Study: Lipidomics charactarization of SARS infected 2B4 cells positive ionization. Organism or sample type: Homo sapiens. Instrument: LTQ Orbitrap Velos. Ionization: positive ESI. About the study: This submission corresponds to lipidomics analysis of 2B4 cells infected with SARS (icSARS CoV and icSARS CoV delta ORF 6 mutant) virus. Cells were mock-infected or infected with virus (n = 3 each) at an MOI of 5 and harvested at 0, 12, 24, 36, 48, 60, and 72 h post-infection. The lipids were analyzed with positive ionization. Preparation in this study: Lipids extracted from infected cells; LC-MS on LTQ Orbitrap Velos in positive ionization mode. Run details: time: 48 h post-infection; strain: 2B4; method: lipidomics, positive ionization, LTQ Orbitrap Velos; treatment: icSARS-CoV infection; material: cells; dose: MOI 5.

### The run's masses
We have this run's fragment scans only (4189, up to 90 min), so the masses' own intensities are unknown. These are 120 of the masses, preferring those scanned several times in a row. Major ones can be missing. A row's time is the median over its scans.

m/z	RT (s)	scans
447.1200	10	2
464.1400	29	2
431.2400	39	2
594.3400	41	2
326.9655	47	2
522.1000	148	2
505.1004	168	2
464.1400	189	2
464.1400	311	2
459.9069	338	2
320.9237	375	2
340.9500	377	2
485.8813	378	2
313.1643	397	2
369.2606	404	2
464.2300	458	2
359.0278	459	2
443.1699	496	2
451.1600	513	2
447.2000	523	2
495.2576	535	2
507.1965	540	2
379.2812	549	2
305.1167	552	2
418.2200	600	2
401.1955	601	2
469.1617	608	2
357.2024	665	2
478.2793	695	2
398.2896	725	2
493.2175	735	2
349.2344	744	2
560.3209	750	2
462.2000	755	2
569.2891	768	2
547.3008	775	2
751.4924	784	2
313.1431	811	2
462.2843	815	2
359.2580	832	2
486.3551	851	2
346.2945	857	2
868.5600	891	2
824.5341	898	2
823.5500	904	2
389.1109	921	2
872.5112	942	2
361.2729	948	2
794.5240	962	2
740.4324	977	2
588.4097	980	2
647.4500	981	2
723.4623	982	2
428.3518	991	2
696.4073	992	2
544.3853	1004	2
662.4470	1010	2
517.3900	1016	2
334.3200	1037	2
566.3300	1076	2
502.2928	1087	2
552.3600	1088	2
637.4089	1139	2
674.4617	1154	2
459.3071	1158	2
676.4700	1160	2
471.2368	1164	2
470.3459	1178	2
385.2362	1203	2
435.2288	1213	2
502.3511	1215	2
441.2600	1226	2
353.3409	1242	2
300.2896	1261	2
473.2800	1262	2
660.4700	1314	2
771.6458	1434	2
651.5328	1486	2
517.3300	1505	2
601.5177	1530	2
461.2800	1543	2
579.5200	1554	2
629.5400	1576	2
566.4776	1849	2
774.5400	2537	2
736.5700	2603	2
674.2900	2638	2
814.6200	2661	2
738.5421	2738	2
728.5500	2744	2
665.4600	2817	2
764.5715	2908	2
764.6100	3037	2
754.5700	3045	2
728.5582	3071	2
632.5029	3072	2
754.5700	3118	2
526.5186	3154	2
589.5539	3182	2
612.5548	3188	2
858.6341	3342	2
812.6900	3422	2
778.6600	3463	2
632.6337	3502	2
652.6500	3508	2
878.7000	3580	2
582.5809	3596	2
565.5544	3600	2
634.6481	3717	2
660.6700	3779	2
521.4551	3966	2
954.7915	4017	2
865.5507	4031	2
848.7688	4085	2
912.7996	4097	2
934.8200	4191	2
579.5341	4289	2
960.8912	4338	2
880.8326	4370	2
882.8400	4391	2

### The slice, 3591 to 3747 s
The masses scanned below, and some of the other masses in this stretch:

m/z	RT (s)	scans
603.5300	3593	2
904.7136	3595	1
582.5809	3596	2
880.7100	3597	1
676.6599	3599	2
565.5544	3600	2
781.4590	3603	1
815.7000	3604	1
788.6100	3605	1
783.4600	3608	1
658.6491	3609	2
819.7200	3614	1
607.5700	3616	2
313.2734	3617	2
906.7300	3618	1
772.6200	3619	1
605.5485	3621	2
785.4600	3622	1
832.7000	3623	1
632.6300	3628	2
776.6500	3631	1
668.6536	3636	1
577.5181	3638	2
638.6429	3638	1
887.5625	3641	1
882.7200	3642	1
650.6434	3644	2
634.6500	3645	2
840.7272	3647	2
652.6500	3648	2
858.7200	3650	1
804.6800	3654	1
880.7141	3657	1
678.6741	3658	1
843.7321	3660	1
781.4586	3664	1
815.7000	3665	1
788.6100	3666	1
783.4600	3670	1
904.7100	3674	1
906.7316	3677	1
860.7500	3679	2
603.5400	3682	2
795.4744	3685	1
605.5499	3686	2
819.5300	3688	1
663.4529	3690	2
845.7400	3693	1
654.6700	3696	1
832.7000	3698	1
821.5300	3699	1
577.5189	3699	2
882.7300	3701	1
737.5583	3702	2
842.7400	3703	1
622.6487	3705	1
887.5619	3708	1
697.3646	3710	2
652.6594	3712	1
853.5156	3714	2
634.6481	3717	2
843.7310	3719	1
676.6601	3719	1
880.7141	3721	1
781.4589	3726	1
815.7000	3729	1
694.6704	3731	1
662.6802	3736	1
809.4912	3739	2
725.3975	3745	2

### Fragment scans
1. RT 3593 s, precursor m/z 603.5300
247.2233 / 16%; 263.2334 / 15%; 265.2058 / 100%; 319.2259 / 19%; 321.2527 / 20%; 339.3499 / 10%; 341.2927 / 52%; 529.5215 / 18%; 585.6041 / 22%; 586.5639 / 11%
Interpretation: Ion formula C39H71O4+; adduct and structure open. A better scan would help confirm this.

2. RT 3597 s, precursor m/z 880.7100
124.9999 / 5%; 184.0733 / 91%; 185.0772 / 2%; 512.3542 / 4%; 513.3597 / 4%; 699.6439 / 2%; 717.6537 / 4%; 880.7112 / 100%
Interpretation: ether phosphatidylcholine; PC O-44:4; C52H98NO7P; [M+H]+.
Assigned peaks:
  m/z 124.9999 C2H6O4P+
  m/z 184.0733 C5H15NO4P+
  m/z 880.7112 C52H99NO7P+ precursor

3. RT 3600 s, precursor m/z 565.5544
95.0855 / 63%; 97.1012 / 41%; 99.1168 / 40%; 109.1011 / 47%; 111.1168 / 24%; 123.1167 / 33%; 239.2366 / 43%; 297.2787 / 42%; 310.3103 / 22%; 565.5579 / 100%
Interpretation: Formula candidates: C37H73O3+, score 0.62. If right, neutral C37H72O3, [M+H]+. Assuming C37H73O3+: assigned ions: 297.2787 C19H37O2+, 239.2366 C16H31O+, 123.1167 C9H15+, 111.1168 C8H15+, 109.1011 C8H13+, 99.1168 C7H15+, 97.1012 C7H13+, 95.0855 C7H11+. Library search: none.

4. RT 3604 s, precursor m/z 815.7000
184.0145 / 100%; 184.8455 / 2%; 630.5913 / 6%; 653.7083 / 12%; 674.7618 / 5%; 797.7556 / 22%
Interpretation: Best ion formula, uncertain: C47H96N2O6P+.

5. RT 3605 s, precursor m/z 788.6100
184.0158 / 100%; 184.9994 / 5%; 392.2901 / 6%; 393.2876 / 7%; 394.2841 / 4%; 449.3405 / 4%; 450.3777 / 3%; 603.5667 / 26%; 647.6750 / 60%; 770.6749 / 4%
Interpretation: Best ion formula, uncertain: C44H87NO8P+. A better scan would help confirm this. Confidence 0.52.
Assigned peaks:
  m/z 184.0158 C7H7NO3P+
  m/z 184.9994 C7H6O4P+
  m/z 392.2901 C20H43NO4P+

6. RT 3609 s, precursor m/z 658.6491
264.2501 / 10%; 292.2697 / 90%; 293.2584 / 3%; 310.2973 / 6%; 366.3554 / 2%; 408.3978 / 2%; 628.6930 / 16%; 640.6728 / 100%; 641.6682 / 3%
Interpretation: Ion formula C44H84NO2+; adduct and structure open. A better scan would help confirm this. Much of the strong signal is not assigned to this ion.

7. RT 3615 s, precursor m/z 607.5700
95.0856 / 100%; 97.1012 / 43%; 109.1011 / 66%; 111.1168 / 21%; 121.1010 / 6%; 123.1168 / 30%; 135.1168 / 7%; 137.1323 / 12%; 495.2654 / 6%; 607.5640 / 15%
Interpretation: Small ions: 137.1323 C10H17+, 135.1168 C10H15+, 123.1168 C9H15+, 121.1010 C9H13+, 111.1168 C8H15+, 109.1011 C8H13+, 97.1012 C7H13+, 95.0856 C7H11+. No confident formula. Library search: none.

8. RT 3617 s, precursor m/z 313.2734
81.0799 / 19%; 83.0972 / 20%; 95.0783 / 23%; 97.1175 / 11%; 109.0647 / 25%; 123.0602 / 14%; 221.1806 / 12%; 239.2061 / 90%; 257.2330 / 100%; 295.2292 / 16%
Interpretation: Best ion formula, uncertain: C19H37O3+. Much of the strong signal is not assigned to this ion.

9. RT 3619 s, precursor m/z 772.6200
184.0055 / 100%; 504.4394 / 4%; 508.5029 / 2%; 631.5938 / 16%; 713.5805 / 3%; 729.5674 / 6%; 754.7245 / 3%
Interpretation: Best ion formula, uncertain: C44H87NO7P+. A better scan would help confirm this.

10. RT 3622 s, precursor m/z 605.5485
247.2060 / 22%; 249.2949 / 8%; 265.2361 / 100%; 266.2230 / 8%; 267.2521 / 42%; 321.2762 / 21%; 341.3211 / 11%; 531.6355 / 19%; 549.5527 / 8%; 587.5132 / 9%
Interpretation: Ion formula C39H73O4+; adduct and structure open. A better scan would help confirm this.

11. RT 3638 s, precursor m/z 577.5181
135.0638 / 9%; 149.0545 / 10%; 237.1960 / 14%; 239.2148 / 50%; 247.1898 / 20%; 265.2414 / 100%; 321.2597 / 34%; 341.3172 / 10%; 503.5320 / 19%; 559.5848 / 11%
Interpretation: Ion formula C37H69O4+; adduct and structure open. A better scan would help confirm this. Much of the strong signal is not assigned to this ion.

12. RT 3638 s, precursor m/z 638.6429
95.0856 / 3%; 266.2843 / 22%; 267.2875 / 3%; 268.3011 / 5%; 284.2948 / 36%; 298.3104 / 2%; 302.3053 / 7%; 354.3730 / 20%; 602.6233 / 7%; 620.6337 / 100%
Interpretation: Probably Cer 41:0;O2, C41H83NO3, as [M+H]+. Confidence 0.82.
Assigned peaks:
  m/z 266.2843 C18H36N+
  m/z 268.3011 C18H38N+
  m/z 284.2948 C18H38NO+
  m/z 302.3053 C18H40NO2+
  m/z 354.3730 C23H48NO+
  m/z 602.6233 C41H80NO+ (loss of 2 H2O)
  m/z 620.6337 C41H82NO2+ (loss of H2O)

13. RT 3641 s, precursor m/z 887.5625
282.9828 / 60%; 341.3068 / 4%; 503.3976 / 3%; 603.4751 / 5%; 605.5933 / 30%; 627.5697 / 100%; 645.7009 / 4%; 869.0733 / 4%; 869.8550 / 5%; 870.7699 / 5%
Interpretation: A weak lead: PI 38:4, C47H83O13P, [M+H]+. A better scan would help confirm this. Confidence 0.64.
Assigned peaks:
  m/z 603.4751 C34H68O6P+
  m/z 627.5697 C42H75O3+

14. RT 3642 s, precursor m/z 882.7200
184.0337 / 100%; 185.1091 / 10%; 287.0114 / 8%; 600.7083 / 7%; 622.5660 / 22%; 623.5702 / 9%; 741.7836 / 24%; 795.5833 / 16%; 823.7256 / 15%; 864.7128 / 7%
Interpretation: Best ion formula, uncertain: C52H99NO7P+. What was isolated is the M+2 isotope of that ion.

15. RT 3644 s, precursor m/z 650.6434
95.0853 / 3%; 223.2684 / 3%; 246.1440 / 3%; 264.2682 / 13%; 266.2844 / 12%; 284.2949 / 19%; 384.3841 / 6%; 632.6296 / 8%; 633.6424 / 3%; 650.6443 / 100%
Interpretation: A weak lead: Cer 42:1;O2, C42H83NO3, [M+H]+. Confidence 0.58.
Assigned peaks:
  m/z 95.0853 C7H11+
  m/z 264.2682 C18H34N+
  m/z 266.2844 C18H36N+
  m/z 284.2949 C18H38NO+
  m/z 384.3841 C24H50NO2+
  m/z 650.6443 C42H84NO3+ precursor

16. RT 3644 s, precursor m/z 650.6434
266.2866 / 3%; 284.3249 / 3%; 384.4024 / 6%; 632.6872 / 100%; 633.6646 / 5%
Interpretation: Best ion formula, uncertain: C42H84NO3+. Much of the strong signal is not assigned to this ion.

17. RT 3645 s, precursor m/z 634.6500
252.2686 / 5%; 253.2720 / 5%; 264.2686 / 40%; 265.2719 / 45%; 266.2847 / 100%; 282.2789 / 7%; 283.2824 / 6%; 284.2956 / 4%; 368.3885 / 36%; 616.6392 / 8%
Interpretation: Best ion formula, uncertain: C42H84NO2+. Confidence 0.59.
Structure candidates for C42H83NO2 [M+H]+, most likely first:
  N-[(E,2S,3R)-3-hydroxyoctadec-4-en-2-yl]tetracosanamide, CCCCCCCCCCCCCC=CC(O)C(C)NC(=O)CCCCCCCCCCCCCCCCCCCCCCC: 0.12
  CCCCCCCCCCCCCC=CC(O)CCNC(=O)CCCCCCCCCCCCCCCCCCCCCCC (in silico): 0.05
  CCCCCCCCCCCCCC=CCC(CO)NC(=O)CCCCCCCCCCCCCCCCCCCCCCC (in silico): 0.03
  other: 0.80
Assigned peaks:
  m/z 252.2686 C17H34N+
  m/z 264.2686 C18H34N+
  m/z 266.2847 C18H36N+
  m/z 282.2789 C18H36NO+
  m/z 284.2956 C18H38NO+
  m/z 368.3885 C24H50NO+
  m/z 616.6392 C42H82NO+ (loss of H2O)

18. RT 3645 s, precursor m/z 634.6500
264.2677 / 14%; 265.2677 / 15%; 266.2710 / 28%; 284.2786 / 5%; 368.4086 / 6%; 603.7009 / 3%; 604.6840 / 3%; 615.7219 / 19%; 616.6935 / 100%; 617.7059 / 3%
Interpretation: Likely inorganic or metal-containing ion. A better scan would help confirm this. Confidence 0.77.

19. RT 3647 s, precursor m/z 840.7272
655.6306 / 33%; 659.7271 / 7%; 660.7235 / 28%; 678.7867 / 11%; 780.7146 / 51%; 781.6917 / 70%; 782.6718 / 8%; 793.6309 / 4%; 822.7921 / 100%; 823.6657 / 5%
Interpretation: Best ion formula, uncertain: C50H98NO8+.

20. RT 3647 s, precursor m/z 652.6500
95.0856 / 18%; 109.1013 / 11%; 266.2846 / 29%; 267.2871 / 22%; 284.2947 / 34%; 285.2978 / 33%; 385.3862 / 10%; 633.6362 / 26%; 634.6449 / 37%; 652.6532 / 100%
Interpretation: Best ion formula, uncertain: C42H84NO3+. What was isolated is the M+2 isotope of that ion.

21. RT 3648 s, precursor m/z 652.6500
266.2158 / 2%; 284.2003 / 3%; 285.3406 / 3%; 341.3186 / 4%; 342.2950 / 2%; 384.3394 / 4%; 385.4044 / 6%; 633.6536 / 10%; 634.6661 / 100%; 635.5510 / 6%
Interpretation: Best ion formula, uncertain: C42H84NO3+. What was isolated is the M+2 isotope of that ion.

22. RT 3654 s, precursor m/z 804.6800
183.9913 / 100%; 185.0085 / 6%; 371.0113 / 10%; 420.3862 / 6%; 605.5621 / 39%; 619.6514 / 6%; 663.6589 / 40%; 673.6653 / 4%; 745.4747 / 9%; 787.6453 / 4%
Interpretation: Best ion formula, uncertain: C46H95NO7P+.

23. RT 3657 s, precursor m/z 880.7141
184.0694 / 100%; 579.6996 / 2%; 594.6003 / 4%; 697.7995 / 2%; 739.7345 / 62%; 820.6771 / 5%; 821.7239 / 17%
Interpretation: Ion formula C52H99NO7P+; adduct and structure open. A better scan would help confirm this.

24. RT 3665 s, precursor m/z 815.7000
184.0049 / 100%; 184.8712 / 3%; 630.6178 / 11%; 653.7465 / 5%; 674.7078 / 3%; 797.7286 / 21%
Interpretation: Best ion formula, uncertain: C47H96N2O6P+. A better scan would help confirm this.

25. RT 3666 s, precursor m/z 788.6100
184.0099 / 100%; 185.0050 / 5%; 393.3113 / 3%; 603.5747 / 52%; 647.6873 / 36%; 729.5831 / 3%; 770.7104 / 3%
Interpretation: Best ion formula, uncertain: C44H87NO8P+. A better scan would help confirm this.

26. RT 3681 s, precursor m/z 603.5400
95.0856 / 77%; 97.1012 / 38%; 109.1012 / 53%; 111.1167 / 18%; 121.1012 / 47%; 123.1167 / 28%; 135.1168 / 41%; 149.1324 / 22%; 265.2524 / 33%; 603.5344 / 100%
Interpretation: Small ions: 149.1324 C11H17+, 135.1168 C10H15+, 123.1167 C9H15+, 121.1012 C9H13+, 111.1167 C8H15+, 109.1012 C8H13+, 97.1012 C7H13+, 95.0856 C7H11+. Formula candidates: C33H71N4O5+, score 0.08. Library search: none.

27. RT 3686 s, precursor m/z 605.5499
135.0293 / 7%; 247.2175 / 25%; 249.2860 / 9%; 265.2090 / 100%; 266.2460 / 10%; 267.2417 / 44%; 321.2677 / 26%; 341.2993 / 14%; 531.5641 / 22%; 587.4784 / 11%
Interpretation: Ion formula C39H73O4+; adduct and structure open. A better scan would help confirm this. Much of the strong signal is not assigned to this ion.

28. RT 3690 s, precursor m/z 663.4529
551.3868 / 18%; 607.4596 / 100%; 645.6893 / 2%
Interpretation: Ion formula C42H64O4P+; adduct and structure open. A better scan would help confirm this.

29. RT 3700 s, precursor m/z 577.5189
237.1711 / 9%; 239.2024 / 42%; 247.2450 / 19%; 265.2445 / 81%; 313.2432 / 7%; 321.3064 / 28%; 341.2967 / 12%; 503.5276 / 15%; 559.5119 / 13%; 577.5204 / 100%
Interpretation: Ion formula C37H69O4+; adduct and structure open. A better scan would help confirm this.

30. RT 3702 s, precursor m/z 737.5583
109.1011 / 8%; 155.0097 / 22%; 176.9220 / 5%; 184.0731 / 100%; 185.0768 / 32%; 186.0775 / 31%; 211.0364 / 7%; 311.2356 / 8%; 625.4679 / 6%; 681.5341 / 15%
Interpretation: Probably SM 37:5;O2, C42H77N2O6P, as [M+H]+. Confidence 0.75.
Assigned peaks:
  m/z 109.1011 C8H13+
  m/z 155.0097 C3H8O5P+
  m/z 184.0731 C5H15NO4P+
  m/z 211.0364 C6H12O6P+
  m/z 625.4679 C35H66N2O5P+
  m/z 681.5341 C39H74N2O5P+ (loss of C3H4O)

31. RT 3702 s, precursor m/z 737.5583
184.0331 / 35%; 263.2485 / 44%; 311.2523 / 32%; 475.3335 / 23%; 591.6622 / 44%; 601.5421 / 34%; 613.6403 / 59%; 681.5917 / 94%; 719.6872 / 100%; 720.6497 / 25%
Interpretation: Best ion formula, uncertain: C42H78N2O6P+. A better scan would help confirm this. Much of the strong signal is not assigned to this ion.

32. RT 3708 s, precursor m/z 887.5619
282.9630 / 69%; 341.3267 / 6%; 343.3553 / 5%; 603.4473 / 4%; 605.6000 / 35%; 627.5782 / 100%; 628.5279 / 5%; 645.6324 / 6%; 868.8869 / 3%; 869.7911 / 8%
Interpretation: Best ion formula, uncertain: C47H84O13P+. A better scan would help confirm this. Confidence 0.73.
Assigned peaks:
  m/z 343.3553 C22H47O2+
  m/z 605.6000 C44H77+

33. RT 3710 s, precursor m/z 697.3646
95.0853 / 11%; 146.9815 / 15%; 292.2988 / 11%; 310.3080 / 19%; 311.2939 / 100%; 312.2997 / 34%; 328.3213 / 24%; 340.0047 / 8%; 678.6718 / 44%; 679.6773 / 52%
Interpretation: Small ions: 95.0853 C7H11+. No confident formula. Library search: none.

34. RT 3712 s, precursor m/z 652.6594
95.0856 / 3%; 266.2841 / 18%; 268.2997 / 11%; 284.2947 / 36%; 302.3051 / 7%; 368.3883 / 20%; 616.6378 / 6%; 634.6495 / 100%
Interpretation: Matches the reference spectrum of Cer 42:0;O2: C42H85NO3, ion [M+H]+. Compound class: ceramide.
Assigned peaks:
  m/z 95.0856 C7H11+
  m/z 266.2841 C18H36N+
  m/z 268.2997 C18H38N+
  m/z 284.2947 C18H38NO+
  m/z 302.3051 C18H40NO2+
  m/z 368.3883 C24H50NO+
  m/z 616.6378 C42H82NO+ (loss of 2 H2O)
  m/z 634.6495 C42H84NO2+ (loss of H2O)

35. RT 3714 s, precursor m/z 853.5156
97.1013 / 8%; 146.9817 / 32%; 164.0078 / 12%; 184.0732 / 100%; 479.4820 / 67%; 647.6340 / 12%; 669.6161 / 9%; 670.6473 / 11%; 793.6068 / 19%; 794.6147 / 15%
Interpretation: Small ions: 97.1013 C7H13+. No confident formula. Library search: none.

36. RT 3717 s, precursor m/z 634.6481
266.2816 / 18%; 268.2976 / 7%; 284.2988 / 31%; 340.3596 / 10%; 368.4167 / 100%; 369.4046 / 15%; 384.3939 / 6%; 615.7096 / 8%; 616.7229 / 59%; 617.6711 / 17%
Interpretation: Appears at about the same time as scan 34, and together they fit one molecule, C42H85NO3, as [M+H]+ there and [M+H-H2O]+ here. So this ion is probably C42H84NO2+.

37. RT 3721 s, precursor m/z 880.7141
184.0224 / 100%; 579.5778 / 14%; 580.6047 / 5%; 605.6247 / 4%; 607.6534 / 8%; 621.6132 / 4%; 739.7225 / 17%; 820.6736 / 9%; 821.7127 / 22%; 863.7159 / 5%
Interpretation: Best ion formula, uncertain: C52H99NO7P+.

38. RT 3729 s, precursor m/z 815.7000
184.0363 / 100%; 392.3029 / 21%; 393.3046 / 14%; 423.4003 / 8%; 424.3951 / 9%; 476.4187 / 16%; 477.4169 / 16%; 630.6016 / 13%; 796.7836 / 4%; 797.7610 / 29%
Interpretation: Best ion formula, uncertain: C47H96N2O6P+. Confidence 0.75.
Assigned peaks:
  m/z 184.0363 C4H11NO5P+
  m/z 423.4003 C31H51+
  m/z 424.3951 C30H50N+

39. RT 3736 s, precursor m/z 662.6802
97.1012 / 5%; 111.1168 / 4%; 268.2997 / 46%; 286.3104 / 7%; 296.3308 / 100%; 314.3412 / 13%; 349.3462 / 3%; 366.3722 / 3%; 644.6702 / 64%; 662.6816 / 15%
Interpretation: Ion formula C44H88NO2+; adduct and structure open. Confidence 0.98.
Assigned peaks:
  m/z 97.1012 C7H13+
  m/z 268.2997 C18H38N+
  m/z 286.3104 C18H40NO+
  m/z 296.3308 C20H42N+
  m/z 314.3412 C20H44NO+
  m/z 644.6702 C44H86NO+ (loss of H2O)
  m/z 662.6816 C44H88NO2+ precursor

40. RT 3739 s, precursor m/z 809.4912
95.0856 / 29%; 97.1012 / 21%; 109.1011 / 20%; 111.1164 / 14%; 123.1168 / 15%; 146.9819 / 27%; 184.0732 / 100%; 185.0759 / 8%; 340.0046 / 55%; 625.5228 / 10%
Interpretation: Small ions: 123.1168 C9H15+, 111.1164 C8H15+, 109.1011 C8H13+, 97.1012 C7H13+, 95.0856 C7H11+. No confident formula. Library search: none.

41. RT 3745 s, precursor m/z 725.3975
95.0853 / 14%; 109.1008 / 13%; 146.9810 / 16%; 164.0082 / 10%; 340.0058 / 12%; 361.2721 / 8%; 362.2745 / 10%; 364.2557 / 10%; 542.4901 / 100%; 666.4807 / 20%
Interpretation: Small ions: 109.1008 C8H13+, 95.0853 C7H11+. No confident formula. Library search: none.

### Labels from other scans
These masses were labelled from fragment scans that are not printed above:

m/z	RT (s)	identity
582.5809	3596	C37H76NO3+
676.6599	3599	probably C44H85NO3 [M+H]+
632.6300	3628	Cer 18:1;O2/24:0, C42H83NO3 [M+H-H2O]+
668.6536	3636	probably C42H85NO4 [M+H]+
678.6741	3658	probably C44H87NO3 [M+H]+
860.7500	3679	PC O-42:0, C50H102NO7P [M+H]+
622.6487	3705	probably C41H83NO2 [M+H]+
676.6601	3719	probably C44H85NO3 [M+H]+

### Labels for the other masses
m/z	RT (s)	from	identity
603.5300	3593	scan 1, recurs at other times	probably C39H71O4+ (perhaps background, or a peak's tail)
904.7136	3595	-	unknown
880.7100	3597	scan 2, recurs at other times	PC O-44:4, C52H98NO7P [M+H]+ (perhaps background, or a peak's tail)
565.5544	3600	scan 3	unknown
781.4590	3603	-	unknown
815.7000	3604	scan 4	tentatively C47H96N2O6P+
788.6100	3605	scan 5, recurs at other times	tentatively C44H87NO8P+ (perhaps background, or a peak's tail)
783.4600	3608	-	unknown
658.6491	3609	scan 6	probably C44H84NO2+ (the spectrum may be mixed)
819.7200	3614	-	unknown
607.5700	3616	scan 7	unknown
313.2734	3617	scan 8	tentatively C19H37O3+ (the spectrum may be mixed)
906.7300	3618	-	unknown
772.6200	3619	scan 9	tentatively C44H87NO7P+
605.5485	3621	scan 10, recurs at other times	probably C39H73O4+ (perhaps background, or a peak's tail)
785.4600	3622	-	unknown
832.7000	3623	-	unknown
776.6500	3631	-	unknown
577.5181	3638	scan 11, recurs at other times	probably C37H69O4+ (the spectrum may be mixed) (perhaps background, or a peak's tail)
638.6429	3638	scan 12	likely Cer 41:0;O2, C41H83NO3 [M+H]+
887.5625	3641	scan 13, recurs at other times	tentatively PI 38:4, C47H83O13P [M+H]+ (perhaps background, or a peak's tail)
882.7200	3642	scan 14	perhaps an isotope peak of C52H99NO7P+
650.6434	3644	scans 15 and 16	tentatively Cer 42:1;O2, C42H83NO3 [M+H]+
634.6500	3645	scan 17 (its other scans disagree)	tentatively C42H84NO2+
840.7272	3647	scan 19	tentatively C50H98NO8+
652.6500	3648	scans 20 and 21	perhaps an isotope peak of C42H84NO3+
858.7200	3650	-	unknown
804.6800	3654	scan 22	tentatively C46H95NO7P+
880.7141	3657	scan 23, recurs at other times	probably C52H99NO7P+ (perhaps background, or a peak's tail)
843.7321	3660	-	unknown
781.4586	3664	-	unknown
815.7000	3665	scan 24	tentatively C47H96N2O6P+
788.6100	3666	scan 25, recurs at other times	tentatively C44H87NO8P+ (perhaps background, or a peak's tail)
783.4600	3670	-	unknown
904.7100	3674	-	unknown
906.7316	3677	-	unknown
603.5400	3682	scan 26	unknown
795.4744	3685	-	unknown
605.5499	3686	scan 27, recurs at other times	probably C39H73O4+ (the spectrum may be mixed) (perhaps background, or a peak's tail)
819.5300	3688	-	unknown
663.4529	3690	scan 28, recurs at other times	probably C42H64O4P+ (perhaps background, or a peak's tail)
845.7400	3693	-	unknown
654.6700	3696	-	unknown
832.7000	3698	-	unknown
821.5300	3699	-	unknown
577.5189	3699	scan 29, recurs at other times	probably C37H69O4+ (perhaps background, or a peak's tail)
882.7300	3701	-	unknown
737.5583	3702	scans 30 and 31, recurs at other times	likely SM 37:5;O2, C42H77N2O6P [M+H]+ (perhaps background, or a peak's tail)
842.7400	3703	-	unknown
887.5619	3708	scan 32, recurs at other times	tentatively C47H84O13P+ (perhaps background, or a peak's tail)
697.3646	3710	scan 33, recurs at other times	unknown (perhaps background, or a peak's tail)
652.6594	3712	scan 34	putatively Cer 42:0;O2, C42H85NO3 [M+H]+
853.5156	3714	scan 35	unknown
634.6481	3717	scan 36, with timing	probably [M+H-H2O]+ of the molecule that gives 652.6594 (putatively Cer 42:0;O2)
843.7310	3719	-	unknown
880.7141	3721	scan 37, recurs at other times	tentatively C52H99NO7P+ (perhaps background, or a peak's tail)
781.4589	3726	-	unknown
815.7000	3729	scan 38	tentatively C47H96N2O6P+
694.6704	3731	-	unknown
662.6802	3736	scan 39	C44H88NO2+
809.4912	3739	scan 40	unknown
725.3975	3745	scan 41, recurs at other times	unknown (perhaps background, or a peak's tail)

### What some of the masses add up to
- At 3712 s, 2 masses probably come from one molecule, putatively Cer 42:0;O2 (C42H85NO3): 652.6594 [M+H]+ and 634.6481 [M+H-H2O]+.